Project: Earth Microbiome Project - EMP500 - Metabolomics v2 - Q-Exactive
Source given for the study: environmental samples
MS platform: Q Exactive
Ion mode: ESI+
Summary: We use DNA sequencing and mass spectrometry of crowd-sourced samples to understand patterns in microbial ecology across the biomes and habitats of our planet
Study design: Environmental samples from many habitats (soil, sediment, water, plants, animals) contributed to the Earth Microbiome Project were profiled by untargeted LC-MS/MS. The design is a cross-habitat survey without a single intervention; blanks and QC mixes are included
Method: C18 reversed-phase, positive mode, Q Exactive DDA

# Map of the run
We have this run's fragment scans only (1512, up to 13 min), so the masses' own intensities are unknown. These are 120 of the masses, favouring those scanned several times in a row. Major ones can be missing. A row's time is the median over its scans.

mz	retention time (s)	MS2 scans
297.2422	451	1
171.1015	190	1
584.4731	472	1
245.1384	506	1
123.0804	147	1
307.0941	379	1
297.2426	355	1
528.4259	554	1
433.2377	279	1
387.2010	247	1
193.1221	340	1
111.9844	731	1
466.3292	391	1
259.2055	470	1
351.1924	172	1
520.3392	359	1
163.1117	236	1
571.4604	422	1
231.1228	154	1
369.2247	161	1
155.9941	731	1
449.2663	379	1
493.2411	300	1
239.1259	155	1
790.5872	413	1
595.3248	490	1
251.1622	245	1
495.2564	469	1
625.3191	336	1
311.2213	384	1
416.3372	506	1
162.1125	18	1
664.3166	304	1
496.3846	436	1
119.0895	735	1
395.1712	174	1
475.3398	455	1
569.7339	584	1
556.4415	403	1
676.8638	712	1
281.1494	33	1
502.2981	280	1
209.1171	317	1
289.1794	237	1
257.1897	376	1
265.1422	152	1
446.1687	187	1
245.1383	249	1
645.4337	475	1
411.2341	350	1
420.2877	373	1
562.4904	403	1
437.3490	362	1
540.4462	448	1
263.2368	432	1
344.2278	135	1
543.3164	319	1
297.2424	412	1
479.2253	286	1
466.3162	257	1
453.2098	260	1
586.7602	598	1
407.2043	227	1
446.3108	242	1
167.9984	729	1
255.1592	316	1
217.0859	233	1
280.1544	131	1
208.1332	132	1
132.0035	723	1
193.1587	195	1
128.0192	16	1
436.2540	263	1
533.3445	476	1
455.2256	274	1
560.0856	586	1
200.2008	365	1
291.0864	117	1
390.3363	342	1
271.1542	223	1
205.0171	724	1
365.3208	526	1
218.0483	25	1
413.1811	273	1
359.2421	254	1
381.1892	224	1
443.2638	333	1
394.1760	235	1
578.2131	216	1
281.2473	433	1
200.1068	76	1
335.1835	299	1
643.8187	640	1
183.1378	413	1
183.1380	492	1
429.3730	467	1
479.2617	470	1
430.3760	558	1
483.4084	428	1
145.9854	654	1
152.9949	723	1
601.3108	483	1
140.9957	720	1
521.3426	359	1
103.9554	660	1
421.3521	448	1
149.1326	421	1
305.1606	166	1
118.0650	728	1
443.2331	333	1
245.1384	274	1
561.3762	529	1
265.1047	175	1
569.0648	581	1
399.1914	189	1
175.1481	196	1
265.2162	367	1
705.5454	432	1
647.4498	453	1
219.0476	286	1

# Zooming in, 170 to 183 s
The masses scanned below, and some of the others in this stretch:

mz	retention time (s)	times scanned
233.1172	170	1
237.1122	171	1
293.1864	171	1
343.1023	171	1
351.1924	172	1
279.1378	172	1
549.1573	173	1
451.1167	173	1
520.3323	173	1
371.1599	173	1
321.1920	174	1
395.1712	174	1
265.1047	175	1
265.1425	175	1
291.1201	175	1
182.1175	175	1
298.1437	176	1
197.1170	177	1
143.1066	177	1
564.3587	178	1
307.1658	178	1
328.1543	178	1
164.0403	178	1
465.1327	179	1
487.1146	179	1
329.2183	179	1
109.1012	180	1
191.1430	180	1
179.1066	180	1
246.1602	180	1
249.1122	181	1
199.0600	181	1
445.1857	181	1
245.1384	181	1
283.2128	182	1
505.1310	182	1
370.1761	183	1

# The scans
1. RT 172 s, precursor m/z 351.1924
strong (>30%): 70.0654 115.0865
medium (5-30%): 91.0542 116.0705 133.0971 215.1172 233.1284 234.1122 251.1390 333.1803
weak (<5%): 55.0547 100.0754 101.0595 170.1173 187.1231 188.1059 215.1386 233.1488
Ranked ion formulas (unconfirmed): C18H27N2O5+ 0.67. If right, neutral C18H26N2O5, [M+H]+. Under C18H27N2O5+: peaks explained: 333.1803 C18H25N2O4+, 251.1390 C13H19N2O3+, 234.1122 C13H16NO3+, 233.1284 C13H17N2O2+, 215.1172 C13H15N2O+, 133.0971 C5H13N2O2+, 116.0705 C5H10NO2+, 115.0865 C5H11N2O+, 100.0754 C5H10NO+, 91.0542 C7H7+, 70.0654 C4H8N+.

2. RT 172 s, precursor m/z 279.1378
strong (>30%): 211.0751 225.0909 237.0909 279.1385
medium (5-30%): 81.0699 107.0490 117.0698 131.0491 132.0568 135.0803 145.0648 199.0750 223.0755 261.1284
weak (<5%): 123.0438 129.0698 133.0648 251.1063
Composition C19H19O2+; not identified further.
Peak formulas, by exact mass:
- m/z 81.0699 C6H9+ loss of C13H10O2
- m/z 107.0490 C7H7O+ loss of C12H12O
- m/z 117.0698 C9H9+ loss of C10H10O2
- m/z 123.0438 C7H7O2+ loss of C12H12
- m/z 129.0698 C10H9+ loss of C9H10O2
- m/z 131.0491 C9H7O+ loss of C10H12O
- m/z 132.0568 C9H8O+•
- m/z 133.0648 C9H9O+ loss of C10H10O
- m/z 135.0803 C9H11O+ loss of C10H8O
- m/z 145.0648 C10H9O+ loss of C9H10O
- m/z 199.0750 C13H11O2+ loss of C6H8
- m/z 211.0751 C14H11O2+ loss of C5H8
- m/z 223.0755 C15H11O2+ loss of C4H8
- m/z 225.0909 C15H13O2+ loss of C4H6
- m/z 237.0909 C16H13O2+ loss of C3H6
- m/z 251.1063 C17H15O2+ loss of C2H4
- m/z 279.1385 C19H19O2+ (precursor)

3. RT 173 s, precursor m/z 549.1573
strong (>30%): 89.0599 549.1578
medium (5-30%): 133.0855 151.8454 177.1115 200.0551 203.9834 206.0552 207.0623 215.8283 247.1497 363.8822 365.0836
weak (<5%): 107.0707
Ion C24H30NaO13+, likely [M+Na]+ of C24H30O13; structure open.
Peak formulas, by exact mass:
- m/z 89.0599 C4H9O2+
- m/z 107.0707 C4H11O3+
- m/z 133.0855 C6H13O3+
- m/z 177.1115 C8H17O4+
- m/z 206.0552 C9H11NaO4+•
- m/z 207.0623 C9H12NaO4+
- m/z 365.0836 C15H18NaO9+ loss of C9H12O4
- m/z 549.1578 C24H30NaO13+ (precursor)
Ranked candidates for C24H30O13 [M+Na]+:
- COc1cc(C(=O)OCC2OC(Oc3c(OC)cc(CO)cc3OC)C(O)C(O)C2O)cc(OC)c1O (in silico), p=0.16
- COc1cc(C(=O)OCC2OC(Oc3cc(OC)c(OC)c(OC)c3)C(O)C(O)C2O)cc(OC)c1O, p=0.07
- COc1cc(OC)c(OC2OC(COC(=O)c3cc(OC)c(O)c(OC)c3)C(O)C(O)C2O)c(OC)c1 (in silico), p=0.03
- something else, p=0.74

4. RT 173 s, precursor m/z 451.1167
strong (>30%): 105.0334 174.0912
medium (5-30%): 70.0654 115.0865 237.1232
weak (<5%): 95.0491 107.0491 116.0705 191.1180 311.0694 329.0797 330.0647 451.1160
Ranked ion formulas (unconfirmed): C20H23N2O8S+ 0.84. If right, neutral C20H22N2O8S, [M+H]+. Under C20H23N2O8S+: fragment formulas: 237.1232 C12H17N2O3+, 174.0912 C11H12NO+, 115.0865 C5H11N2O+, 105.0334 C7H5O+, 70.0654 C4H8N+.

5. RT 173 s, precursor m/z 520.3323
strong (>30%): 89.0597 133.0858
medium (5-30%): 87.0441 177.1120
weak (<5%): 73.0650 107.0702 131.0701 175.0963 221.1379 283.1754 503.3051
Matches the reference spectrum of undecaethylene glycol. Formula C22H46O12, ion [M+NH4]+, structure O(CCOCCOCCOCCO)CCOCCOCCOCCOCCOCCOCCO.
Peak formulas, by exact mass:
- m/z 73.0650 C4H9O+
- m/z 87.0441 C4H7O2+
- m/z 89.0597 C4H9O2+ from *CCOCCO
- m/z 131.0701 C6H11O3+
- m/z 133.0858 C6H13O3+ from *CCOCCOCCO
- m/z 175.0963 C8H15O4+
- m/z 177.1120 C8H17O4+ from *CCOCCOCCOCCO
- m/z 221.1379 C10H21O5+ from *CCOCCOCCOCCOCCO
- m/z 503.3051 C22H47O12+ loss of NH3

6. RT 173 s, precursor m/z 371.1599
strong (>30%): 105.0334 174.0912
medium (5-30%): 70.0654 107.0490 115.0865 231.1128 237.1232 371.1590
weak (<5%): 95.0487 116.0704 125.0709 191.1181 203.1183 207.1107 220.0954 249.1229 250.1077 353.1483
Ion C20H23N2O5+, likely [M+H]+ of C20H22N2O5; structure open.
Peak formulas, by exact mass:
- m/z 70.0654 C4H8N+
- m/z 105.0334 C7H5O+
- m/z 107.0490 C7H7O+
- m/z 115.0865 C5H11N2O+
- m/z 174.0912 C11H12NO+ loss of C9H11NO4
- m/z 191.1181 C11H15N2O+ loss of C9H8O4
- m/z 231.1128 C13H15N2O2+ loss of C7H8O3
- m/z 237.1232 C12H17N2O3+ loss of C8H6O2
- m/z 371.1590 C20H23N2O5+ (precursor)
Ranked candidates for C20H22N2O5 [M+H]+:
- O=C(Cc1ccc(O)cc1)NC(CCCNC(=O)c1ccccc1)C(=O)O (in silico), p=0.15
- something else, p=0.85

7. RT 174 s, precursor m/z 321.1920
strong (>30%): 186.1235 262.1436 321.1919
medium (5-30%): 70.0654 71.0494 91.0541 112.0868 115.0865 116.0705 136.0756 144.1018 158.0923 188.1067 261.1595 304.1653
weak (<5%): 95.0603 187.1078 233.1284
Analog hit: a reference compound | NC(=NCCCC(N)C(=O)O)NC(=O)Cc1ccccc1 | [M+H]+ | delta +28.0313 | +C2H4. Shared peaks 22, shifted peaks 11. Ion C16H25N4O3+, neutral C16H24N4O3. The scaffold is a hypothesis.
Peak formulas, by exact mass:
- m/z 70.0654 C4H8N+
- m/z 71.0494 C4H7O+
- m/z 91.0541 C7H7+
- m/z 95.0603 C5H7N2+
- m/z 112.0868 C5H10N3+
- m/z 115.0865 C5H11N2O+
- m/z 116.0705 C5H10NO2+
- m/z 136.0756 C8H10NO+ loss of C8H15N3O2
- m/z 144.1018 C7H14NO2+ loss of C9H11N3O
- m/z 158.0923 C6H12N3O2+ loss of C10H13NO
- m/z 186.1235 C8H16N3O2+ loss of C8H9NO
- m/z 187.1078 C8H15N2O3+ loss of C8H10N2
- m/z 188.1067 C12H14NO+ loss of C4H11N3O2
- m/z 233.1284 C13H17N2O2+ loss of C3H8N2O
- m/z 261.1595 C15H21N2O2+ loss of CH4N2O
- m/z 262.1436 C15H20NO3+ loss of CH5N3
- m/z 304.1653 C16H22N3O3+ loss of NH3
- m/z 321.1919 C16H25N4O3+ (precursor)

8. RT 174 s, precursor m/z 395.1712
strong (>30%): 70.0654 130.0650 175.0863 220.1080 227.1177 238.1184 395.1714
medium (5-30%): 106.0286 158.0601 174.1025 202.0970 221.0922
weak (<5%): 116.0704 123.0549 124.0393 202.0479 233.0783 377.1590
Ion C21H23N4O4+, likely [M+H]+ of C21H22N4O4; structure open.
Peak formulas, by exact mass:
- m/z 70.0654 C4H8N+
- m/z 106.0286 C6H4NO+
- m/z 130.0650 C9H8N+
- m/z 158.0601 C10H8NO+
- m/z 174.1025 C10H12N3+
- m/z 175.0863 C10H11N2O+
- m/z 202.0970 C11H12N3O+ loss of C10H11NO3
- m/z 220.1080 C11H14N3O2+ loss of C10H9NO2
- m/z 221.0922 C11H13N2O3+ loss of C10H10N2O
- m/z 227.1177 C14H15N2O+ loss of C7H8N2O3
- m/z 238.1184 C11H16N3O3+ loss of C10H7NO
- m/z 395.1714 C21H23N4O4+ (precursor)

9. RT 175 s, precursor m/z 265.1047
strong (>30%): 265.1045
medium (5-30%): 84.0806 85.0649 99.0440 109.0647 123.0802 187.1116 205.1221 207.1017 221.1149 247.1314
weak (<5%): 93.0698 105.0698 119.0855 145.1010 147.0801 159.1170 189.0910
Mass differences fit CO2 to 221.1149. Small ions: 123.0802 C8H11O+, 119.0855 C9H11+, 109.0647 C7H9O+, 105.0698 C8H9+, 99.0440 C5H7O2+, 93.0698 C7H9+, 85.0649 C5H9O+, 84.0806 C5H10N+. Often a marker: 84.0806 (lysine or pipecolate immonium); isomers are possible.

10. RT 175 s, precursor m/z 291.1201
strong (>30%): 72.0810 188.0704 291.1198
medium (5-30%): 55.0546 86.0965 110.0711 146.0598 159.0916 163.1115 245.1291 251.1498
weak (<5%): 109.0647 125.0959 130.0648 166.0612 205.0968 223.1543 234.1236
Tentative composition C14H20NaO5+. A better scan would help confirm this. Much of the strong signal is not assigned to this ion.

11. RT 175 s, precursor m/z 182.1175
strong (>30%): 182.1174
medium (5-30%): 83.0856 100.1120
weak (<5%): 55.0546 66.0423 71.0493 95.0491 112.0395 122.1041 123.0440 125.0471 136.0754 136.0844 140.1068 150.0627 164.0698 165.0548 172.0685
Composition C10H16NO2+; not identified further.
Peak formulas, by exact mass:
- m/z 55.0546 C4H7+ loss of C6H9NO2
- m/z 71.0493 C4H7O+ loss of C6H9NO
- m/z 83.0856 C6H11+ loss of C4H5NO2
- m/z 95.0491 C6H7O+ loss of C4H9NO
- m/z 100.1120 C6H14N+ loss of C4H2O2
- m/z 112.0395 C5H6NO2+ loss of C5H10
- m/z 123.0440 C7H7O2+ loss of C3H9N
- m/z 125.0471 C6H7NO2+•
- m/z 136.0754 C8H10NO+ loss of C2H6O
- m/z 140.1068 C8H14NO+ loss of C2H2O
- m/z 182.1174 C10H16NO2+ (precursor)

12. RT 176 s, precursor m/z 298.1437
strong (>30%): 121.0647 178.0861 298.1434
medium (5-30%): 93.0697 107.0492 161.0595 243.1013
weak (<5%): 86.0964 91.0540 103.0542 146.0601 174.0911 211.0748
Composition C18H20NO3+; not identified further.
Peak formulas, by exact mass:
- m/z 93.0697 C7H9+
- m/z 107.0492 C7H7O+ loss of C11H13NO2
- m/z 121.0647 C8H9O+ loss of C10H11NO2
- m/z 161.0595 C10H9O2+ loss of C8H11NO
- m/z 174.0911 C11H12NO+ loss of C7H8O2
- m/z 178.0861 C10H12NO2+ loss of C8H8O
- m/z 243.1013 C15H15O3+ loss of C3H5N
- m/z 298.1434 C18H20NO3+ (precursor)

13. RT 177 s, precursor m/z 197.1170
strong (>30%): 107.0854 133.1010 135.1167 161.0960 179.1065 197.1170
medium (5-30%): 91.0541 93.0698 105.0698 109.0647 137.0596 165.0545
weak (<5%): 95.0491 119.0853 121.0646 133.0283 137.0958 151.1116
C11H16O3, seen as [M+H]+. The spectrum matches Loliolide, CC1(C)CC(O)CC2(C)OC(=O)C=C12 (MSI level 2).
Peak formulas, by exact mass:
- m/z 91.0541 C7H7+ loss of C4H10O3
- m/z 93.0698 C7H9+ loss of C4H8O3
- m/z 95.0491 C6H7O+ loss of C5H10O2
- m/z 105.0698 C8H9+ loss of C3H8O3
- m/z 107.0854 C8H11+ loss of C3H6O3
- m/z 109.0647 C7H9O+ loss of C4H8O2
- m/z 119.0853 C9H11+ loss of C2H6O3
- m/z 121.0646 C8H9O+ loss of C3H8O2
- m/z 133.1010 C10H13+ loss of CH2O2 + H2O
- m/z 135.1167 C10H15+ loss of CH2O3
- m/z 137.0596 C8H9O2+ loss of C3H8O
- m/z 137.0958 C9H13O+ loss of C2H4O2
- m/z 151.1116 C10H15O+ loss of CH2O2
- m/z 161.0960 C11H13O+ loss of 2 H2O
- m/z 179.1065 C11H15O2+ loss of H2O
- m/z 197.1170 C11H17O3+ (precursor)

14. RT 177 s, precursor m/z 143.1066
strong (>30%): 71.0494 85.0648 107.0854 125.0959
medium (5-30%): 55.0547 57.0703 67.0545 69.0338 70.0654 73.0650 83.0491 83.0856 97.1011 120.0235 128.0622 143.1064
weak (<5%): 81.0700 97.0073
Composition C8H15O2+; not identified further.
Peak formulas, by exact mass:
- m/z 55.0547 C4H7+ loss of C4H8O2
- m/z 57.0703 C4H9+ loss of C4H6O2
- m/z 67.0545 C5H7+ loss of C3H8O2
- m/z 69.0338 C4H5O+ loss of C4H10O
- m/z 71.0494 C4H7O+ loss of C4H8O
- m/z 73.0650 C4H9O+ loss of C4H6O
- m/z 81.0700 C6H9+ loss of C2H6O2
- m/z 83.0491 C5H7O+ loss of C3H8O
- m/z 83.0856 C6H11+ loss of C2H4O2
- m/z 85.0648 C5H9O+ loss of C3H6O
- m/z 97.1011 C7H13+ loss of CH2O2
- m/z 107.0854 C8H11+ loss of 2 H2O
- m/z 125.0959 C8H13O+ loss of H2O
- m/z 143.1064 C8H15O2+ (precursor)

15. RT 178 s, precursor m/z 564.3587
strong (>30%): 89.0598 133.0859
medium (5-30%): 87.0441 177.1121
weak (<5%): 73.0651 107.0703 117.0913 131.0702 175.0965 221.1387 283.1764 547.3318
C24H50O13, seen as [M+NH4]+. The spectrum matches dodecaethylene glycol, OCCOCCOCCOCCOCCOCCOCCOCCOCCOCCOCCOCCO (MSI level 2).
Peak formulas, by exact mass:
- m/z 73.0651 C4H9O+
- m/z 87.0441 C4H7O2+
- m/z 89.0598 C4H9O2+ from *CCOCCO
- m/z 117.0913 C6H13O2+
- m/z 131.0702 C6H11O3+
- m/z 133.0859 C6H13O3+ from *CCOCCOCCO
- m/z 175.0965 C8H15O4+
- m/z 177.1121 C8H17O4+ from *CCOCCOCCOCCO
- m/z 221.1387 C10H21O5+ from *CCOCCOCCOCCOCCO
- m/z 547.3318 C24H51O13+ loss of NH3

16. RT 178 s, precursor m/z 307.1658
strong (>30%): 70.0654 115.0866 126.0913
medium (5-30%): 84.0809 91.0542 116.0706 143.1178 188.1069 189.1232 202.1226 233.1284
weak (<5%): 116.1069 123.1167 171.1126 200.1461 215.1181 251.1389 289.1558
Tentative composition C16H23N2O4+. A better scan would help confirm this.
Peak formulas, by exact mass:
- m/z 70.0654 C4H8N+
- m/z 84.0809 C5H10N+
- m/z 91.0542 C7H7+
- m/z 115.0866 C5H11N2O+ loss of C11H12O3
- m/z 116.0706 C5H10NO2+ loss of C11H13NO2
- m/z 126.0913 C7H12NO+ loss of C9H11NO3
- m/z 143.1178 C7H15N2O+ loss of C9H8O3
- m/z 188.1069 C12H14NO+ loss of C4H9NO3
- m/z 189.1232 C8H17N2O3+ loss of C8H6O
- m/z 202.1226 C13H16NO+ loss of C3H7NO3
- m/z 215.1181 C13H15N2O+ loss of C3H8O3
- m/z 233.1284 C13H17N2O2+ loss of C3H6O2

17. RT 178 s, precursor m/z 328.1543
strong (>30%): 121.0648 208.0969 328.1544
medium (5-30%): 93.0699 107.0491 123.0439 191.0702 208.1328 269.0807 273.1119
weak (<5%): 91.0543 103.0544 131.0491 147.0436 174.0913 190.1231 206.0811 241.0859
[M+H]+ of C19H21NO4; best candidate, uncertain: COc1cc(C=CC=NCCc2ccc(O)cc2)cc(OC)c1O.
Peak formulas, by exact mass:
- m/z 93.0699 C7H9+
- m/z 107.0491 C7H7O+
- m/z 121.0648 C8H9O+
- m/z 123.0439 C7H7O2+
- m/z 174.0913 C11H12NO+ loss of C8H10O3
- m/z 191.0702 C11H11O3+ loss of C8H11NO
- m/z 206.0811 C11H12NO3+ loss of C8H10O
- m/z 208.0969 C11H14NO3+ loss of C8H8O
- m/z 208.1328 C12H18NO2+ loss of C7H4O2
- m/z 269.0807 C16H13O4+ loss of C3H9N
- m/z 273.1119 C16H17O4+ loss of C3H5N
- m/z 328.1544 C19H22NO4+ (precursor)
Ranked candidates for C19H21NO4 [M+H]+:
- COc1cc(C=CC=NCCc2ccc(O)cc2)cc(OC)c1O, p=0.53
- something else, p=0.47

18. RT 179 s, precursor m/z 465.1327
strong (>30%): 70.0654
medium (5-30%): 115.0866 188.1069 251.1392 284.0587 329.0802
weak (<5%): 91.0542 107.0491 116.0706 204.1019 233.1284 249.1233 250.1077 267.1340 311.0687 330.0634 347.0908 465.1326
Ranked ion formulas (unconfirmed): C21H25N2O8S+ 0.79. If right, neutral C21H24N2O8S, [M+H]+. Under C21H25N2O8S+: assigned product ions: 347.0908 C13H19N2O7S+, 329.0802 C13H17N2O6S+, 284.0587 C12H14NO5S+, 251.1392 C13H19N2O3+, 188.1069 C12H14NO+, 115.0866 C5H11N2O+, 91.0542 C7H7+, 70.0654 C4H8N+.

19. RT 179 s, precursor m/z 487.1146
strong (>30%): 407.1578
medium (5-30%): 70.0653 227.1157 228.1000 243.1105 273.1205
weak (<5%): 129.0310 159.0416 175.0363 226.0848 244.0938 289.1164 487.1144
Mass differences fit SO3 to 407.1578. Small ions: 70.0653 C4H8N+.

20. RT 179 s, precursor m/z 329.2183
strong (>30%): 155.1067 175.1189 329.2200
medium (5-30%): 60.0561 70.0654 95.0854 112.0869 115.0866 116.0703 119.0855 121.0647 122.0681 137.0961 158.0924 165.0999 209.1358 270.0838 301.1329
Ion C15H29N4O4+, likely [M+H]+ of C15H28N4O4; structure open. A better scan would help confirm this.
Peak formulas, by exact mass:
- m/z 70.0654 C4H8N+
- m/z 95.0854 C7H11+
- m/z 112.0869 C5H10N3+
- m/z 115.0866 C5H11N2O+
- m/z 116.0703 C5H10NO2+
- m/z 119.0855 C9H11+
- m/z 121.0647 C8H9O+
- m/z 137.0961 C9H13O+ loss of C6H16N4O3
- m/z 155.1067 C9H15O2+ loss of C6H14N4O2
- m/z 158.0924 C6H12N3O2+ loss of C9H17NO2
- m/z 175.1189 C6H15N4O2+ loss of C9H14O2
- m/z 329.2200 C15H29N4O4+ (precursor)

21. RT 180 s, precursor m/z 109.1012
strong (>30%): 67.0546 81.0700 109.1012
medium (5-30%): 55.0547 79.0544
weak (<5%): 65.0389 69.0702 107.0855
Composition C8H13+; not identified further.
Peak formulas, by exact mass:
- m/z 55.0547 C4H7+ loss of C4H6
- m/z 67.0546 C5H7+ loss of C3H6
- m/z 79.0544 C6H7+ loss of C2H6
- m/z 81.0700 C6H9+ loss of C2H4
- m/z 109.1012 C8H13+ (precursor)

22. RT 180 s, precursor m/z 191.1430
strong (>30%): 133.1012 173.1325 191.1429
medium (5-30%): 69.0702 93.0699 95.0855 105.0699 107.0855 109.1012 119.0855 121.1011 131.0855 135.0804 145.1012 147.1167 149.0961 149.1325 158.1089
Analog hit: b-Caryophyllene oxide | C=C1CCC2OC2(C)CCC2C1CC2(C)C | [M+H]+ | delta -30.0470 | -C2H6. (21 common, 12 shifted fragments) Likely C13H18O, observed as [M+H]+. The formula is firmer than the structure.
Peak formulas, by exact mass:
- m/z 69.0702 C5H9+ loss of C8H10O
- m/z 93.0699 C7H9+ loss of C6H10O
- m/z 95.0855 C7H11+ loss of C6H8O
- m/z 105.0699 C8H9+ loss of C5H10O
- m/z 107.0855 C8H11+ loss of C5H8O
- m/z 109.1012 C8H13+ loss of C5H6O
- m/z 119.0855 C9H11+ loss of C4H8O
- m/z 121.1011 C9H13+ loss of C4H6O
- m/z 131.0855 C10H11+ loss of C3H8O
- m/z 133.1012 C10H13+ loss of C3H6O
- m/z 135.0804 C9H11O+ loss of C4H8
- m/z 145.1012 C11H13+ loss of C2H6O
- m/z 147.1167 C11H15+ loss of C2H4O
- m/z 149.0961 C10H13O+ loss of C3H6
- m/z 149.1325 C11H17+ loss of C2H2O
- m/z 173.1325 C13H17+ loss of H2O
- m/z 191.1429 C13H19O+ (precursor)

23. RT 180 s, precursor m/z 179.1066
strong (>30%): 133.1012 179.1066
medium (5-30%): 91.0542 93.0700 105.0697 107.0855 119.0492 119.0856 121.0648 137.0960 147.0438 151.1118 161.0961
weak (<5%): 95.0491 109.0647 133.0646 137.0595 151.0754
Appears at about the same time as scan 13, and together they fit one molecule, C11H16O3, as [M+H]+ there and [M+H-H2O]+ here. The ion is then C11H15O2+.
Peak formulas, by exact mass:
- m/z 91.0542 C7H7+ loss of C4H8O2
- m/z 93.0700 C7H9+ loss of C4H6O2
- m/z 95.0491 C6H7O+ loss of C5H8O
- m/z 105.0697 C8H9+ loss of C3H6O2
- m/z 107.0855 C8H11+ loss of C3H4O2
- m/z 109.0647 C7H9O+ loss of C4H6O
- m/z 119.0492 C8H7O+ loss of C3H8O
- m/z 119.0856 C9H11+ loss of C2H4O2
- m/z 121.0648 C8H9O+ loss of C3H6O
- m/z 133.0646 C9H9O+ loss of C2H6O
- m/z 133.1012 C10H13+ loss of CH2O2
- m/z 137.0595 C8H9O2+ loss of C3H6
- m/z 137.0960 C9H13O+ loss of C2H2O
- m/z 151.0754 C9H11O2+ loss of C2H4
- m/z 151.1118 C10H15O+ loss of CO
- m/z 161.0961 C11H13O+ loss of H2O
- m/z 179.1066 C11H15O2+ (precursor)

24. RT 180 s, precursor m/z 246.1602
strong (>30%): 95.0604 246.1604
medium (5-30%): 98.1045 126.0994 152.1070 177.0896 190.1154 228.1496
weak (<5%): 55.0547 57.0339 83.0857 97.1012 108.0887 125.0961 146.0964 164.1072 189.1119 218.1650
Composition C14H20N3O+; not identified further.
Peak formulas, by exact mass:
- m/z 55.0547 C4H7+ loss of C10H13N3O
- m/z 95.0604 C5H7N2+ loss of C9H13NO
- m/z 97.1012 C7H13+ loss of C7H7N3O
- m/z 125.0961 C8H13O+ loss of C6H7N3
- m/z 152.1070 C9H14NO+ loss of C5H6N2
- m/z 164.1072 C10H14NO+ loss of C4H6N2
- m/z 177.0896 C9H11N3O+•
- m/z 218.1650 C13H20N3+ loss of CO
- m/z 228.1496 C14H18N3+ loss of H2O
- m/z 246.1604 C14H20N3O+ (precursor)

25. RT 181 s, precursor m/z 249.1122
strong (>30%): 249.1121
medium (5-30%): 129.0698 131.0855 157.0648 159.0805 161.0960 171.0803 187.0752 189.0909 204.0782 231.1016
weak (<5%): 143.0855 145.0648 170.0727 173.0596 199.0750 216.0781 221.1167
Composition C14H17O4+; not identified further.
Peak formulas, by exact mass:
- m/z 129.0698 C10H9+ loss of C4H8O4
- m/z 131.0855 C10H11+ loss of C4H6O4
- m/z 143.0855 C11H11+ loss of C3H6O4
- m/z 145.0648 C10H9O+ loss of C4H8O3
- m/z 157.0648 C11H9O+ loss of C3H8O3
- m/z 159.0805 C11H11O+ loss of C3H6O3
- m/z 161.0960 C11H13O+ loss of C3H4O3
- m/z 170.0727 C12H10O+•
- m/z 171.0803 C12H11O+ loss of C2H6O3
- m/z 173.0596 C11H9O2+ loss of C3H8O2
- m/z 187.0752 C12H11O2+ loss of C2H6O2
- m/z 189.0909 C12H13O2+ loss of C2H4O2
- m/z 199.0750 C13H11O2+
- m/z 204.0782 C12H12O3+•
- m/z 216.0781 C13H12O3+•
- m/z 221.1167 C13H17O3+ loss of CO
- m/z 231.1016 C14H15O3+ loss of H2O
- m/z 249.1121 C14H17O4+ (precursor)

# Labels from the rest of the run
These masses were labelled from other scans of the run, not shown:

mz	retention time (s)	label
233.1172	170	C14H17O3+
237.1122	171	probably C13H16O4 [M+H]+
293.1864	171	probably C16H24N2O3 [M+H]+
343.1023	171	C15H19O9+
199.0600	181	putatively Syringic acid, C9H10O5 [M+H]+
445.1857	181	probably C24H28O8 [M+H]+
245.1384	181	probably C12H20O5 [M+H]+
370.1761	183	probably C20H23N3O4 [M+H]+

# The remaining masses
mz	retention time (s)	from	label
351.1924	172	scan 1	unknown
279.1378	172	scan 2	C19H19O2+
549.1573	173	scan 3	probably C24H30O13 [M+Na]+
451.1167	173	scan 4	unknown
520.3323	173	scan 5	putatively undecaethylene glycol, C22H46O12 [M+NH4]+, usually a lab contaminant
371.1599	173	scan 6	probably C20H22N2O5 [M+H]+
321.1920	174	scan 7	probably C16H24N4O3 [M+H]+
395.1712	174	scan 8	probably C21H22N4O4 [M+H]+
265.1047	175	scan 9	unknown
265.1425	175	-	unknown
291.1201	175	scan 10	tentatively C14H20NaO5+ (the spectrum may be mixed)
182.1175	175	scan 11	C10H16NO2+
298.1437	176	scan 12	C18H20NO3+
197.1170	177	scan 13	putatively Loliolide, C11H16O3 [M+H]+
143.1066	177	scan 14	C8H15O2+
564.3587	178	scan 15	putatively dodecaethylene glycol, C24H50O13 [M+NH4]+, usually a lab contaminant
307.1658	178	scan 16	tentatively C16H23N2O4+
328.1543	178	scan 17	tentatively COc1cc(C=CC=NCCc2ccc(O)cc2)cc(OC)c1O, C19H21NO4 [M+H]+
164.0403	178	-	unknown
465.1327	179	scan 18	unknown
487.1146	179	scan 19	unknown
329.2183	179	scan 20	probably C15H28N4O4 [M+H]+
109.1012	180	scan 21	C8H13+
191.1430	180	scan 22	probably C13H18O [M+H]+
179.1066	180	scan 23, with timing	probably [M+H-H2O]+ of the molecule that gives 197.1170 (putatively Loliolide)
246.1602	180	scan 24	C14H20N3O+
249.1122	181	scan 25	C14H17O4+
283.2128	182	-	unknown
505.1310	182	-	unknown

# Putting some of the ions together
- At 177 s, 2 masses probably come from one molecule, putatively Loliolide (C11H16O3): 197.1170 [M+H]+ and 179.1066 [M+H-H2O]+.